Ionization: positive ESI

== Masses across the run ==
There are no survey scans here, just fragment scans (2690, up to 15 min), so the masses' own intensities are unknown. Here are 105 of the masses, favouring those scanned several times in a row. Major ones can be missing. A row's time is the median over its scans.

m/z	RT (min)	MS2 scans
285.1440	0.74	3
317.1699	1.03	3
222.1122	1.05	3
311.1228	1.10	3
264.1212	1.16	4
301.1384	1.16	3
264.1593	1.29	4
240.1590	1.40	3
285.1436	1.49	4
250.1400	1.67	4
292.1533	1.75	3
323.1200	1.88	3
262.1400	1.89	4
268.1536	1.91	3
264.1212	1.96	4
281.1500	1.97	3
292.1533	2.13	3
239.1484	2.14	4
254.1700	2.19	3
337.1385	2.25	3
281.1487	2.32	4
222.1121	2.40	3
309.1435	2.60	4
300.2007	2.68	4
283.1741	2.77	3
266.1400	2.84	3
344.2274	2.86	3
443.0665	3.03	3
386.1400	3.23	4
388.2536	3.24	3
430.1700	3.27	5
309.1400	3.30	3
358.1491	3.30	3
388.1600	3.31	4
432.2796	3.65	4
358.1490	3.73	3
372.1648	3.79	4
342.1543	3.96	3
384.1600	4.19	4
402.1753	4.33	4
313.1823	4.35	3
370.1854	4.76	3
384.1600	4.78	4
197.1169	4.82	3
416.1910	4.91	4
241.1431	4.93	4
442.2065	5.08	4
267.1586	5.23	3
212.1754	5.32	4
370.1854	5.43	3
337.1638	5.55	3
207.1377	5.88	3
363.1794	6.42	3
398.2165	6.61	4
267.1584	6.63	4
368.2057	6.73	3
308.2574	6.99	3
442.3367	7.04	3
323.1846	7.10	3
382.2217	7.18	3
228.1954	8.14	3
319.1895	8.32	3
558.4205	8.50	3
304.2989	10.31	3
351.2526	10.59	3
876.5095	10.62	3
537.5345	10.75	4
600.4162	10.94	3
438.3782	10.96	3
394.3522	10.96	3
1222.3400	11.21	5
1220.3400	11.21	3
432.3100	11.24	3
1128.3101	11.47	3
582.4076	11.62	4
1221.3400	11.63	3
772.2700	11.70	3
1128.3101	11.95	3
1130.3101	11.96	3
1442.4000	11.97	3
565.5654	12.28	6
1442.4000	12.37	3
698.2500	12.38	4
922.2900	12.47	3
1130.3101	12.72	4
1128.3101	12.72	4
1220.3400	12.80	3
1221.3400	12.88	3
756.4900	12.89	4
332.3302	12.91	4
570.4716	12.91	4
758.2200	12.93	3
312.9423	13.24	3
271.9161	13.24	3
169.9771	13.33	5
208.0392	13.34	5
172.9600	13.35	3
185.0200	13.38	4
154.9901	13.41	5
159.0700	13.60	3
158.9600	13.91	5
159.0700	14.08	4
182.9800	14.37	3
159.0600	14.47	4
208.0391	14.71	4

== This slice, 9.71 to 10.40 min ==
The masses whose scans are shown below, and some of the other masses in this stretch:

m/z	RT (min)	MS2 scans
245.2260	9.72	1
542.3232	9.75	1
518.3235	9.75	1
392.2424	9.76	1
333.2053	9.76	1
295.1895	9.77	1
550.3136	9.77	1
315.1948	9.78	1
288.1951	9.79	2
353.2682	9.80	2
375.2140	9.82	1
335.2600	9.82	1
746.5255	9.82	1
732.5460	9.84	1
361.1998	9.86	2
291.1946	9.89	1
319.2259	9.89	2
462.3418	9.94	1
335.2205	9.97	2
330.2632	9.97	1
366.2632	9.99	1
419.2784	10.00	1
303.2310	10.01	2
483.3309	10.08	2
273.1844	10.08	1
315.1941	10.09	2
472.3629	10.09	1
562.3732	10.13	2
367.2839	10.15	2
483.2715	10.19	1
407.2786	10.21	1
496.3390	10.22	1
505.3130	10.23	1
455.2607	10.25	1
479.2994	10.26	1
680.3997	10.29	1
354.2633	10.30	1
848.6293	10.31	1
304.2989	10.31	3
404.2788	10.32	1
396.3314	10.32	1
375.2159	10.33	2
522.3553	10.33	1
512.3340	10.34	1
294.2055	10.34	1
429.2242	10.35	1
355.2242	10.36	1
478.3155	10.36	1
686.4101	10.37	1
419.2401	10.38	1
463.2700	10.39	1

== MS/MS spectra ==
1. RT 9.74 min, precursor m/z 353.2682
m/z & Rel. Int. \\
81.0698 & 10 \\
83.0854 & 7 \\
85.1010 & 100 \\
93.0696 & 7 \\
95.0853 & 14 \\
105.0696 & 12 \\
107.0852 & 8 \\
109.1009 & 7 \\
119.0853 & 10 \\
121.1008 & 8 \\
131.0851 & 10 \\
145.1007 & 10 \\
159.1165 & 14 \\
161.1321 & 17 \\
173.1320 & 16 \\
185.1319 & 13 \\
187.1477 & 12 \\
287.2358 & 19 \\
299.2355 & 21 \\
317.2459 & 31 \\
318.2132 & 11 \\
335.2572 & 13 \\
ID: Likely formula C21H36O4 ([M+H]+, ion C21H37O4+).
Annotated peaks:
- 81.0698: C6H9+
- 83.0854: C6H11+
- 85.1010: C6H13+
- 93.0696: C7H9+
- 95.0853: C7H11+
- 105.0696: C8H9+
- 107.0852: C8H11+
- 109.1009: C8H13+
- 119.0853: C9H11+
- 131.0851: C10H11+
- 159.1165: C12H15+
- 161.1321: C12H17+
- 173.1320: C13H17+
- 185.1319: C14H17+
- 187.1477: C14H19+
- 287.2358: C20H31O+
- 299.2355: C21H31O+ loss of 3 H2O
- 317.2459: C21H33O2+ loss of 2 H2O
- 335.2572: C21H35O3+ loss of H2O

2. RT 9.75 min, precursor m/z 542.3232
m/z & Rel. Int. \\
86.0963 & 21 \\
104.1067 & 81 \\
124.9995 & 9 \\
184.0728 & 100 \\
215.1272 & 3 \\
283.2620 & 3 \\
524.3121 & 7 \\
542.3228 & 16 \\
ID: [M+H]+ of LPC 20:5, C28H48NO7P (rule-based lipid annotation).
Annotated peaks:
- 86.0963: C5H12N+
- 104.1067: C5H14NO+
- 124.9995: C2H6O4P+
- 184.0728: C5H15NO4P+
- 524.3121: C28H47NO6P+ loss of H2O
- 542.3228: precursor

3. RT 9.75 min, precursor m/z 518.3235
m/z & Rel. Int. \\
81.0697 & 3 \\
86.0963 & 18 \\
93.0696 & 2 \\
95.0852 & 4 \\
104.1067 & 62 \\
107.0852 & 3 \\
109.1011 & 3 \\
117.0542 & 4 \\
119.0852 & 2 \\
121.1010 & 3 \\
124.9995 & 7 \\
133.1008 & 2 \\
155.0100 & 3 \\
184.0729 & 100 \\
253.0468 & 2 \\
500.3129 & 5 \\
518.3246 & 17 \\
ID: [M+H]+ of LPC 18:3, C26H48NO7P (rule-based lipid annotation). The chain is known only by its carbons and double bonds.
Annotated peaks:
- 86.0963: C5H12N+
- 104.1067: C5H14NO+
- 124.9995: C2H6O4P+
- 184.0729: C5H15NO4P+
- 500.3129: C26H47NO6P+ loss of H2O
- 518.3246: precursor

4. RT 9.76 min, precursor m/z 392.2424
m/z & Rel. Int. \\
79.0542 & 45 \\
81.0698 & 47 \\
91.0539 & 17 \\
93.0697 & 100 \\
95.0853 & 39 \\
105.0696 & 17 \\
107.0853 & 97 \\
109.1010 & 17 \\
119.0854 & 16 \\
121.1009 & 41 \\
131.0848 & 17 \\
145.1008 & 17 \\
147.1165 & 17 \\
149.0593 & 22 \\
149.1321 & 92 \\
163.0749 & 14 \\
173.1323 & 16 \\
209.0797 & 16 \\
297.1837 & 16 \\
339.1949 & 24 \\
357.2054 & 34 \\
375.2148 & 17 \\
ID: Ion formula C22H34NO5+; adduct and structure open.
Annotated peaks:
- 79.0542: C6H7+
- 81.0698: C6H9+
- 91.0539: C7H7+
- 93.0697: C7H9+
- 95.0853: C7H11+
- 105.0696: C8H9+
- 107.0853: C8H11+
- 109.1010: C8H13+
- 119.0854: C9H11+
- 131.0848: C10H11+
- 147.1165: C11H15+
- 149.0593: C9H9O2+
- 149.1321: C11H17+
- 163.0749: C10H11O2+
- 173.1323: C13H17+
- 209.0797: C11H13O4+
- 297.1837: C20H25O2+
- 339.1949: C22H27O3+ loss of 2 H2O + NH3
- 357.2054: C22H29O4+ loss of H2O + NH3
- 375.2148: C22H31O5+ loss of NH3

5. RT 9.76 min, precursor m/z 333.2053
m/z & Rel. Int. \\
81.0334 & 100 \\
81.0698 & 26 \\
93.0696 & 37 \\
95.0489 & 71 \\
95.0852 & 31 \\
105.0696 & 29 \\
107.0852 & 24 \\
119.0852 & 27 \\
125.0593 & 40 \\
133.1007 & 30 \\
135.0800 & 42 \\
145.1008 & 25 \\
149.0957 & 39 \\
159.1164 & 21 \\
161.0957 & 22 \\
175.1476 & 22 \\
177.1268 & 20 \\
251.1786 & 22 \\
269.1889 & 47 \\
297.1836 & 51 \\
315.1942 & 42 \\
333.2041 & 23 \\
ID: Ion formula C20H29O4+; adduct and structure open.
Annotated peaks:
- 81.0334: C5H5O+
- 81.0698: C6H9+
- 93.0696: C7H9+
- 95.0489: C6H7O+
- 95.0852: C7H11+
- 105.0696: C8H9+
- 107.0852: C8H11+
- 119.0852: C9H11+
- 125.0593: C7H9O2+
- 135.0800: C9H11O+
- 149.0957: C10H13O+
- 159.1164: C12H15+
- 161.0957: C11H13O+
- 175.1476: C13H19+
- 177.1268: C12H17O+
- 251.1786: C19H23+
- 269.1889: C19H25O+ loss of CH2O2 + H2O
- 297.1836: C20H25O2+ loss of 2 H2O
- 315.1942: C20H27O3+ loss of H2O
- 333.2041: precursor

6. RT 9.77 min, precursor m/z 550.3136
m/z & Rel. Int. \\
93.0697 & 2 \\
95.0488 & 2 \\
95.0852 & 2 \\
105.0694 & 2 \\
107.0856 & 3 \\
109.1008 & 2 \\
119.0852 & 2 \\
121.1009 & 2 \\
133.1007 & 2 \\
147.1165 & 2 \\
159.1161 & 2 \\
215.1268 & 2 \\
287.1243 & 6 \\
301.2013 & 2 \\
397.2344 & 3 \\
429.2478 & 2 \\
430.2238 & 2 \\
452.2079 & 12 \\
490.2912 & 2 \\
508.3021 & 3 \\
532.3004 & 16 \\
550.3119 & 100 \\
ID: Best ion formula, uncertain: C31H45NNaO6+. This ion alone may not settle the call.
Annotated peaks:
- 93.0697: C7H9+
- 95.0488: C6H7O+
- 95.0852: C7H11+
- 105.0694: C8H9+
- 107.0856: C8H11+
- 109.1008: C8H13+
- 119.0852: C9H11+
- 147.1165: C11H15+
- 159.1161: C12H15+
- 215.1268: C11H19O4+
- 287.1243: C15H20NaO4+
- 301.2013: C16H29O5+
- 397.2344: C23H34NaO4+
- 429.2478: C23H36NNaO5+•
- 490.2912: C29H41NNaO4+ loss of C2H4O2
- 508.3021: C29H43NNaO5+ loss of C2H2O
- 532.3004: C31H43NNaO5+ loss of H2O
- 550.3119: precursor

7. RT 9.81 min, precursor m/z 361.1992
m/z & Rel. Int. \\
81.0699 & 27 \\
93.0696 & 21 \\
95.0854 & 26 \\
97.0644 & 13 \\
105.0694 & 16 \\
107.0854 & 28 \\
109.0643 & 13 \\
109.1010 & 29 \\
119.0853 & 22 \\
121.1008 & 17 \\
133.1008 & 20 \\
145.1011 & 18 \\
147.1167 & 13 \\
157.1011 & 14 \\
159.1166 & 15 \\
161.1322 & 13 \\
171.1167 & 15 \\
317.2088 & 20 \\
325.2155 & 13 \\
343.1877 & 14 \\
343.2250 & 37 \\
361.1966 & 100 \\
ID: Losses from the precursor: H2O to 343.1877, CO2 to 317.2088. Low-mass fragments fit 171.1167 C13H15+, 161.1322 C12H17+, 159.1166 C12H15+, 157.1011 C12H13+, 147.1167 C11H15+, 119.0853 C9H11+, 109.1010 C8H13+, 109.0643 C7H9O+, 107.0854 C8H11+, 105.0694 C8H9+, 97.0644 C6H9O+, 95.0854 C7H11+, 93.0696 C7H9+, 81.0699 C6H9+.

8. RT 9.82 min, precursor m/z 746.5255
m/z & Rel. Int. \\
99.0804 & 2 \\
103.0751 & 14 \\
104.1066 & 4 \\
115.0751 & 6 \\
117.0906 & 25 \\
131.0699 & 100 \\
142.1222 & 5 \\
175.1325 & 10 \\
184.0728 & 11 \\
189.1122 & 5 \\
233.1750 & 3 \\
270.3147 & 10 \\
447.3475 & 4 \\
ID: Likely formula C36H72O14 ([M+NH4]+, ion C36H76NO14+).
Possible structures for C36H72O14 [M+NH4]+ (probability):
- CC(O)COC(C)COC(C)COC(C)COC(C)COC(C)COC(C)COC(C)COC(C)COC(C)COC(C)COC(C)C(=O)O (in silico) 0.10
- CC(O)COC(C)COC(C)COC(C)COC(C)COC(C)COC(C)COC(C)COC(C)COC(C)COC(C)COCCC(=O)O 0.05
- something else 0.85
Annotated peaks:
- 103.0751: C5H11O2+
- 115.0751: C6H11O2+
- 117.0906: C6H13O2+
- 131.0699: C6H11O3+
- 175.1325: C9H19O3+
- 189.1122: C9H17O4+
- 270.3147: C18H40N+

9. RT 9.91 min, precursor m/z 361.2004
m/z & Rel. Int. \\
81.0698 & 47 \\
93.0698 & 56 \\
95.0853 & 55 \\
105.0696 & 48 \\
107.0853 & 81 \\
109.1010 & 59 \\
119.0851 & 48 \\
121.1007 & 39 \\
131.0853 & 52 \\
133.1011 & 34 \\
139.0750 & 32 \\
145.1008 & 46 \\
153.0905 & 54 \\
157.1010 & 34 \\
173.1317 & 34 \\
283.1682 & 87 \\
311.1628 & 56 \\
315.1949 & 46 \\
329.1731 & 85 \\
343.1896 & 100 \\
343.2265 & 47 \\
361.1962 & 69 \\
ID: Ion formula C21H29O5+; adduct and structure open.
Annotated peaks:
- 81.0698: C6H9+
- 93.0698: C7H9+
- 95.0853: C7H11+
- 105.0696: C8H9+
- 107.0853: C8H11+
- 109.1010: C8H13+
- 119.0851: C9H11+
- 131.0853: C10H11+
- 139.0750: C8H11O2+
- 153.0905: C9H13O2+
- 157.1010: C12H13+
- 173.1317: C13H17+
- 283.1682: C19H23O2+ loss of C2H6O3
- 311.1628: C20H23O3+
- 315.1949: C20H27O3+ loss of CH2O2
- 329.1731: C20H25O4+ loss of CH4O
- 343.1896: C21H27O4+ loss of H2O
- 361.1962: precursor

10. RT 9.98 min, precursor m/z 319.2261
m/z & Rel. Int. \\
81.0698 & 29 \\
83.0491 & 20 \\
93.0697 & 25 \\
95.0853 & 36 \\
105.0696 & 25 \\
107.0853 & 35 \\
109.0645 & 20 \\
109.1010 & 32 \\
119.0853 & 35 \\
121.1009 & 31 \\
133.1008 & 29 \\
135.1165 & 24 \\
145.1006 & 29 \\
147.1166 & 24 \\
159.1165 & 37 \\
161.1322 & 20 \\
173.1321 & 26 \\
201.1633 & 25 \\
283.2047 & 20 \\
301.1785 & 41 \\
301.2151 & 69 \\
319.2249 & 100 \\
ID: Ion formula C20H31O3+; adduct and structure open.
Annotated peaks:
- 81.0698: C6H9+
- 83.0491: C5H7O+
- 93.0697: C7H9+
- 95.0853: C7H11+
- 105.0696: C8H9+
- 107.0853: C8H11+
- 109.0645: C7H9O+
- 109.1010: C8H13+
- 119.0853: C9H11+
- 135.1165: C10H15+
- 147.1166: C11H15+
- 159.1165: C12H15+
- 161.1322: C12H17+
- 173.1321: C13H17+
- 201.1633: C15H21+
- 283.2047: C20H27O+ loss of 2 H2O
- 301.2151: C20H29O2+ loss of H2O
- 319.2249: precursor

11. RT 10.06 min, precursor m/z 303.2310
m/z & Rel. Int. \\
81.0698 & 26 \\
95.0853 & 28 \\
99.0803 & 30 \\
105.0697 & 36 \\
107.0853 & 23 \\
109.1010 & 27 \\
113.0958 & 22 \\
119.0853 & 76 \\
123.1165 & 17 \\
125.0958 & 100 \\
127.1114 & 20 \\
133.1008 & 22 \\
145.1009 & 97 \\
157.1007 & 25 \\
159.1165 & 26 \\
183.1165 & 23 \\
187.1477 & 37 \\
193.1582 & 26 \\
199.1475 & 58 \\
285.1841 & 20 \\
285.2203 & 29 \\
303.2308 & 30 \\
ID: Ion formula C20H31O2+; adduct and structure open.
Annotated peaks:
- 81.0698: C6H9+
- 95.0853: C7H11+
- 99.0803: C6H11O+
- 105.0697: C8H9+
- 107.0853: C8H11+
- 109.1010: C8H13+
- 113.0958: C7H13O+
- 119.0853: C9H11+
- 123.1165: C9H15+
- 125.0958: C8H13O+
- 127.1114: C8H15O+
- 157.1007: C12H13+
- 159.1165: C12H15+
- 187.1477: C14H19+
- 193.1582: C13H21O+
- 199.1475: C15H19+
- 285.2203: C20H29O+ loss of H2O
- 303.2308: precursor

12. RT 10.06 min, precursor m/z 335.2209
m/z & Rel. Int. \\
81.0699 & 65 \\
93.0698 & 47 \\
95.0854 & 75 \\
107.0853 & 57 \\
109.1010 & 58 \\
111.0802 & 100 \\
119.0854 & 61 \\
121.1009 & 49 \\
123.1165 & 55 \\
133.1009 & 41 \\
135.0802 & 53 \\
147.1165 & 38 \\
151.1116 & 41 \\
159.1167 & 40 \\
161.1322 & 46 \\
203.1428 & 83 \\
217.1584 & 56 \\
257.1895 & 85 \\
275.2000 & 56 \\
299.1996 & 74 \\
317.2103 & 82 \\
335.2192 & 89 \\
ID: Likely formula C20H30O4 ([M+H]+, ion C20H31O4+).
Possible structures for C20H30O4 [M+H]+ (probability):
- CC1=CC(=O)C2C(C)(C)CCCC2(C)C12CCC(C)(CC(=O)O)O2 0.06
- 17-Oxogrindelic acid, CC1(CC(=O)O)CCC2(O1)C(C=O)=CCC1C(C)(C)CCCC12C 0.05
- something else 0.89
Annotated peaks:
- 81.0699: C6H9+
- 93.0698: C7H9+
- 95.0854: C7H11+
- 107.0853: C8H11+
- 109.1010: C8H13+
- 111.0802: C7H11O+
- 119.0854: C9H11+
- 123.1165: C9H15+
- 135.0802: C9H11O+
- 147.1165: C11H15+
- 151.1116: C10H15O+
- 159.1167: C12H15+
- 161.1322: C12H17+
- 203.1428: C14H19O+
- 217.1584: C15H21O+
- 257.1895: C18H25O+ loss of C2H6O3
- 275.2000: C18H27O2+ loss of C2H4O2
- 299.1996: C20H27O2+ loss of 2 H2O
- 317.2103: C20H29O3+ loss of H2O
- 335.2192: precursor

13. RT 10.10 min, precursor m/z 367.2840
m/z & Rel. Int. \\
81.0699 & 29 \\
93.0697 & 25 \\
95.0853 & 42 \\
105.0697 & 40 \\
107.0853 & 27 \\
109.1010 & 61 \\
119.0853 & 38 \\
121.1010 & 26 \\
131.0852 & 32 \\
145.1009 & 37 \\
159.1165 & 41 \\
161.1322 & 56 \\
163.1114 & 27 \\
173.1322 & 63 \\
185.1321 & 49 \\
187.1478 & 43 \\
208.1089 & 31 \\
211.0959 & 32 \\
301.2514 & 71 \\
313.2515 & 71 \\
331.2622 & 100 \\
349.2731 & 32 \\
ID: Ion formula C22H39O4+; adduct and structure open.
Annotated peaks:
- 81.0699: C6H9+
- 93.0697: C7H9+
- 95.0853: C7H11+
- 105.0697: C8H9+
- 107.0853: C8H11+
- 109.1010: C8H13+
- 119.0853: C9H11+
- 131.0852: C10H11+
- 159.1165: C12H15+
- 161.1322: C12H17+
- 163.1114: C11H15O+
- 173.1322: C13H17+
- 185.1321: C14H17+
- 187.1478: C14H19+
- 208.1089: C12H16O3+•
- 211.0959: C11H15O4+
- 301.2514: C21H33O+
- 313.2515: C22H33O+ loss of 3 H2O
- 331.2622: C22H35O2+ loss of 2 H2O
- 349.2731: C22H37O3+ loss of H2O

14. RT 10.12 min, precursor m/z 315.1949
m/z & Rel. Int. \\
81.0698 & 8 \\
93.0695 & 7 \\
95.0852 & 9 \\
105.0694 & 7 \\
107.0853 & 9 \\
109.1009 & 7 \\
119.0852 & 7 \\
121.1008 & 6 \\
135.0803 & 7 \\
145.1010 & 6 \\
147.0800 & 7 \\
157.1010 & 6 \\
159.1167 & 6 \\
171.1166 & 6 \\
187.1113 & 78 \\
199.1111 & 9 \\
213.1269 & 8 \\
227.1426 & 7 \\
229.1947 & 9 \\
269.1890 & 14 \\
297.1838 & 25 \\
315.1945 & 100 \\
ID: Ion formula C20H27O3+; adduct and structure open.
Annotated peaks:
- 81.0698: C6H9+
- 93.0695: C7H9+
- 95.0852: C7H11+
- 105.0694: C8H9+
- 107.0853: C8H11+
- 109.1009: C8H13+
- 119.0852: C9H11+
- 135.0803: C9H11O+
- 147.0800: C10H11O+
- 157.1010: C12H13+
- 159.1167: C12H15+
- 171.1166: C13H15+
- 187.1113: C13H15O+
- 199.1111: C14H15O+
- 213.1269: C15H17O+
- 227.1426: C16H19O+ loss of C4H8O2
- 229.1947: C17H25+ loss of C3H2O3
- 269.1890: C19H25O+ loss of CH2O2
- 297.1838: C20H25O2+ loss of H2O
- 315.1945: precursor

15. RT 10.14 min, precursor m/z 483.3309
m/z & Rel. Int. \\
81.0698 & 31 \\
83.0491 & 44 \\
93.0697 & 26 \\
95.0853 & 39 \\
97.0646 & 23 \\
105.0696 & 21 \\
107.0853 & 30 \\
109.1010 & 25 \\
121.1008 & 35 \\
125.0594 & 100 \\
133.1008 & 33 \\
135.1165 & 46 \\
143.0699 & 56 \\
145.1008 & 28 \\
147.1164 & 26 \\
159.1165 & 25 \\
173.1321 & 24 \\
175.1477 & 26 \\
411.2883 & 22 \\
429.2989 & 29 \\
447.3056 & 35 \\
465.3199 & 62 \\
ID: Ion formula C27H47O7+; adduct and structure open.
Annotated peaks:
- 81.0698: C6H9+
- 83.0491: C5H7O+
- 93.0697: C7H9+
- 95.0853: C7H11+
- 97.0646: C6H9O+
- 105.0696: C8H9+
- 107.0853: C8H11+
- 109.1010: C8H13+
- 125.0594: C7H9O2+
- 135.1165: C10H15+
- 143.0699: C7H11O3+
- 147.1164: C11H15+
- 159.1165: C12H15+
- 173.1321: C13H17+
- 175.1477: C13H19+
- 411.2883: C27H39O3+
- 429.2989: C27H41O4+ loss of 3 H2O
- 465.3199: C27H45O6+ loss of H2O

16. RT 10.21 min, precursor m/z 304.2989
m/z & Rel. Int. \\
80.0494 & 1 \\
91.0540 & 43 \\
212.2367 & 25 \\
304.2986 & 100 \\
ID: Ion formula C21H38N+; adduct and structure open.
Annotated peaks:
- 91.0540: C7H7+
- 212.2367: C14H30N+ loss of C7H8
- 304.2986: precursor

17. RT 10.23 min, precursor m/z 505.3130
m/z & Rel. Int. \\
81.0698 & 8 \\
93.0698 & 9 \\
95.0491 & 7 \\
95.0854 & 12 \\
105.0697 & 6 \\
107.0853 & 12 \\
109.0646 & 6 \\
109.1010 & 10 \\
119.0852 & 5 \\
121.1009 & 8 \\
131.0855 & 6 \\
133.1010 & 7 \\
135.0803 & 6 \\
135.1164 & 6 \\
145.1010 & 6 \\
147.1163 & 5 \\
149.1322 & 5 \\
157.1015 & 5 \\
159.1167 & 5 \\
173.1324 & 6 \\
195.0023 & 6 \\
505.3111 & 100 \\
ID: Likely formula C27H46O7 ([M+Na]+, ion C27H46NaO7+).
Annotated peaks:
- 81.0698: C6H9+
- 93.0698: C7H9+
- 95.0491: C6H7O+
- 95.0854: C7H11+
- 105.0697: C8H9+
- 107.0853: C8H11+
- 109.0646: C7H9O+
- 109.1010: C8H13+
- 119.0852: C9H11+
- 131.0855: C10H11+
- 135.0803: C9H11O+
- 135.1164: C10H15+
- 147.1163: C11H15+
- 149.1322: C11H17+
- 157.1015: C12H13+
- 159.1167: C12H15+
- 173.1324: C13H17+
- 505.3111: precursor

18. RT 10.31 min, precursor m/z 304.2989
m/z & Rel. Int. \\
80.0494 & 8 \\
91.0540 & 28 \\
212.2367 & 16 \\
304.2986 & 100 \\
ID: Ion formula C21H38N+; adduct and structure open.
Annotated peaks:
- 80.0494: C5H6N+
- 91.0540: C7H7+
- 212.2367: C14H30N+ loss of C7H8
- 304.2986: precursor

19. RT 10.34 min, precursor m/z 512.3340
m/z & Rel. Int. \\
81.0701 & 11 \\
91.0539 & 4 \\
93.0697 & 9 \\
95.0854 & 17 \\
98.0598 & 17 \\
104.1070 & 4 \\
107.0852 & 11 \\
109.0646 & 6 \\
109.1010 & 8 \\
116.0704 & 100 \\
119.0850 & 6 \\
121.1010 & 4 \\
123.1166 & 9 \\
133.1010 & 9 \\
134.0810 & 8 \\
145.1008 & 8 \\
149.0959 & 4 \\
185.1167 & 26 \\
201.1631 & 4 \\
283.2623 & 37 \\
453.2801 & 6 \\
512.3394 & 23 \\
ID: Formula candidates: C24H51NO8P+ 0.69. The first would be C24H50NO8P as [M+H]+. Under C24H51NO8P+: assigned product ions: 283.2623 C18H35O2+, 185.1167 C10H17O3+, 134.0810 C5H12NO3+, 123.1166 C9H15+, 119.0850 C9H11+, 116.0704 C5H10NO2+, 109.1010 C8H13+, 109.0646 C7H9O+, 107.0852 C8H11+, 98.0598 C5H8NO+, 95.0854 C7H11+, 93.0697 C7H9+, 81.0701 C6H9+.

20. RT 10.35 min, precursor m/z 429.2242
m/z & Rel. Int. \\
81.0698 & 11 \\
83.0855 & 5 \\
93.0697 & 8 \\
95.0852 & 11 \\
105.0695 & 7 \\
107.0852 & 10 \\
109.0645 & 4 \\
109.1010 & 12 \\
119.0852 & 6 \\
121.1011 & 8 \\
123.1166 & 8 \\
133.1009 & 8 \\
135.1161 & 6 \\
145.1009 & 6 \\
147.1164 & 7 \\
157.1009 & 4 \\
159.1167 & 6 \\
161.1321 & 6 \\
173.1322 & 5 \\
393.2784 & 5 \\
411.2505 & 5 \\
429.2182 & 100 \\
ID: Low-mass fragments fit 173.1322 C13H17+, 161.1321 C12H17+, 159.1167 C12H15+, 157.1009 C12H13+, 147.1164 C11H15+, 135.1161 C10H15+, 123.1166 C9H15+, 119.0852 C9H11+, 109.1010 C8H13+, 109.0645 C7H9O+, 107.0852 C8H11+, 105.0695 C8H9+, 95.0852 C7H11+, 93.0697 C7H9+, 83.0855 C6H11+, 81.0698 C6H9+. Formula candidates: C18H38O9P+ 0.22; C23H34NaO6+ 0.10.

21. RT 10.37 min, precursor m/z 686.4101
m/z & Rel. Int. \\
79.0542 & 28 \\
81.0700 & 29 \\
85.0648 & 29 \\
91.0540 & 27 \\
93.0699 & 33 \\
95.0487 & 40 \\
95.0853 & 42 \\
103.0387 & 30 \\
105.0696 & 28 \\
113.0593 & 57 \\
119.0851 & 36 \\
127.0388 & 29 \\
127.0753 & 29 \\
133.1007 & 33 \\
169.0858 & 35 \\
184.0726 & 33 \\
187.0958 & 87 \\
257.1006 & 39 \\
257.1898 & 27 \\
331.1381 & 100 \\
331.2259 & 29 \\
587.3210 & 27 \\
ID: Formula candidates: C35H60NO12+ 0.73. The first would be C35H56O12 as [M+NH4]+. Under C35H60NO12+: fragment formulas: 587.3210 C33H47O9+, 331.2259 C21H31O3+, 331.1381 C15H23O8+, 257.1898 C18H25O+, 257.1006 C12H17O6+, 187.0958 C9H15O4+, 169.0858 C9H13O3+, 127.0753 C7H11O2+, 127.0388 C6H7O3+, 119.0851 C9H11+, 113.0593 C6H9O2+, 105.0696 C8H9+, 103.0387 C4H7O3+, 95.0853 C7H11+, 95.0487 C6H7O+, 93.0699 C7H9+, 91.0540 C7H7+, 85.0648 C5H9O+, 81.0700 C6H9+, 79.0542 C6H7+.

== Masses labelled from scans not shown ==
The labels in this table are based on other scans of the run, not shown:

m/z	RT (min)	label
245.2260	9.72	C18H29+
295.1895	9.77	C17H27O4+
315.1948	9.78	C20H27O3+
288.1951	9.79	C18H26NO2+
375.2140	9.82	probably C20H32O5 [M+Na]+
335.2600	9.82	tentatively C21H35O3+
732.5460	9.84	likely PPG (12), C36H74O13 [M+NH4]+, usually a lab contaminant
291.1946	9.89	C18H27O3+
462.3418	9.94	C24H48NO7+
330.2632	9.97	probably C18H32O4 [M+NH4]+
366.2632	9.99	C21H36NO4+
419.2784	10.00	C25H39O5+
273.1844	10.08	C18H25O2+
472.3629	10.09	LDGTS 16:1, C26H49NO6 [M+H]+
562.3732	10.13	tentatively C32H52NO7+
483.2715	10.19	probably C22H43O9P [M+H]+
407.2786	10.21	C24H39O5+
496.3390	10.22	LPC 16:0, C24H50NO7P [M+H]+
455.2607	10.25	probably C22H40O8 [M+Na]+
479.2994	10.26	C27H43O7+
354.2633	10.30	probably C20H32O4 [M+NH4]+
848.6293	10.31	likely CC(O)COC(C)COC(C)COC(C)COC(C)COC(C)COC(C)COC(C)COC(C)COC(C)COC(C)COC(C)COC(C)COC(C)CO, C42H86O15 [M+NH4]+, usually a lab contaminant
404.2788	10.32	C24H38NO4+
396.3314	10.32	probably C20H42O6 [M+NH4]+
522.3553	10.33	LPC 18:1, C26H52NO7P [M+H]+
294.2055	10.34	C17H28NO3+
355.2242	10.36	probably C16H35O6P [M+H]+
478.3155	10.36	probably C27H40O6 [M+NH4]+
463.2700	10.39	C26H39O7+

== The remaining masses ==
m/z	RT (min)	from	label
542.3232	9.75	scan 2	LPC 20:5, C28H48NO7P [M+H]+
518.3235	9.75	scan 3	LPC 18:3, C26H48NO7P [M+H]+
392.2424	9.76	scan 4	C22H34NO5+
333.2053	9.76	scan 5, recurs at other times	C20H29O4+ (perhaps background, or a peak's tail)
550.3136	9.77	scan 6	tentatively C31H45NNaO6+
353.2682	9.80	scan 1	probably C21H36O4 [M+H]+
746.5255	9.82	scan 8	probably C36H72O14 [M+NH4]+
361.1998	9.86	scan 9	C21H29O5+
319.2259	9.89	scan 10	C20H31O3+
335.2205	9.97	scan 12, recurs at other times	probably C20H30O4 [M+H]+ (perhaps background, or a peak's tail)
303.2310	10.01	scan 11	C20H31O2+
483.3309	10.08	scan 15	C27H47O7+
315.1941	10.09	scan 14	C20H27O3+
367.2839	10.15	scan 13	C22H39O4+
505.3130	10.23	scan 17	probably C27H46O7 [M+Na]+
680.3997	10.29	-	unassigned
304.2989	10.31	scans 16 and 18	C21H38N+
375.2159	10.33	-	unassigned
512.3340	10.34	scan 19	unassigned
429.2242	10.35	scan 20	unassigned
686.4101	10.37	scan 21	unassigned
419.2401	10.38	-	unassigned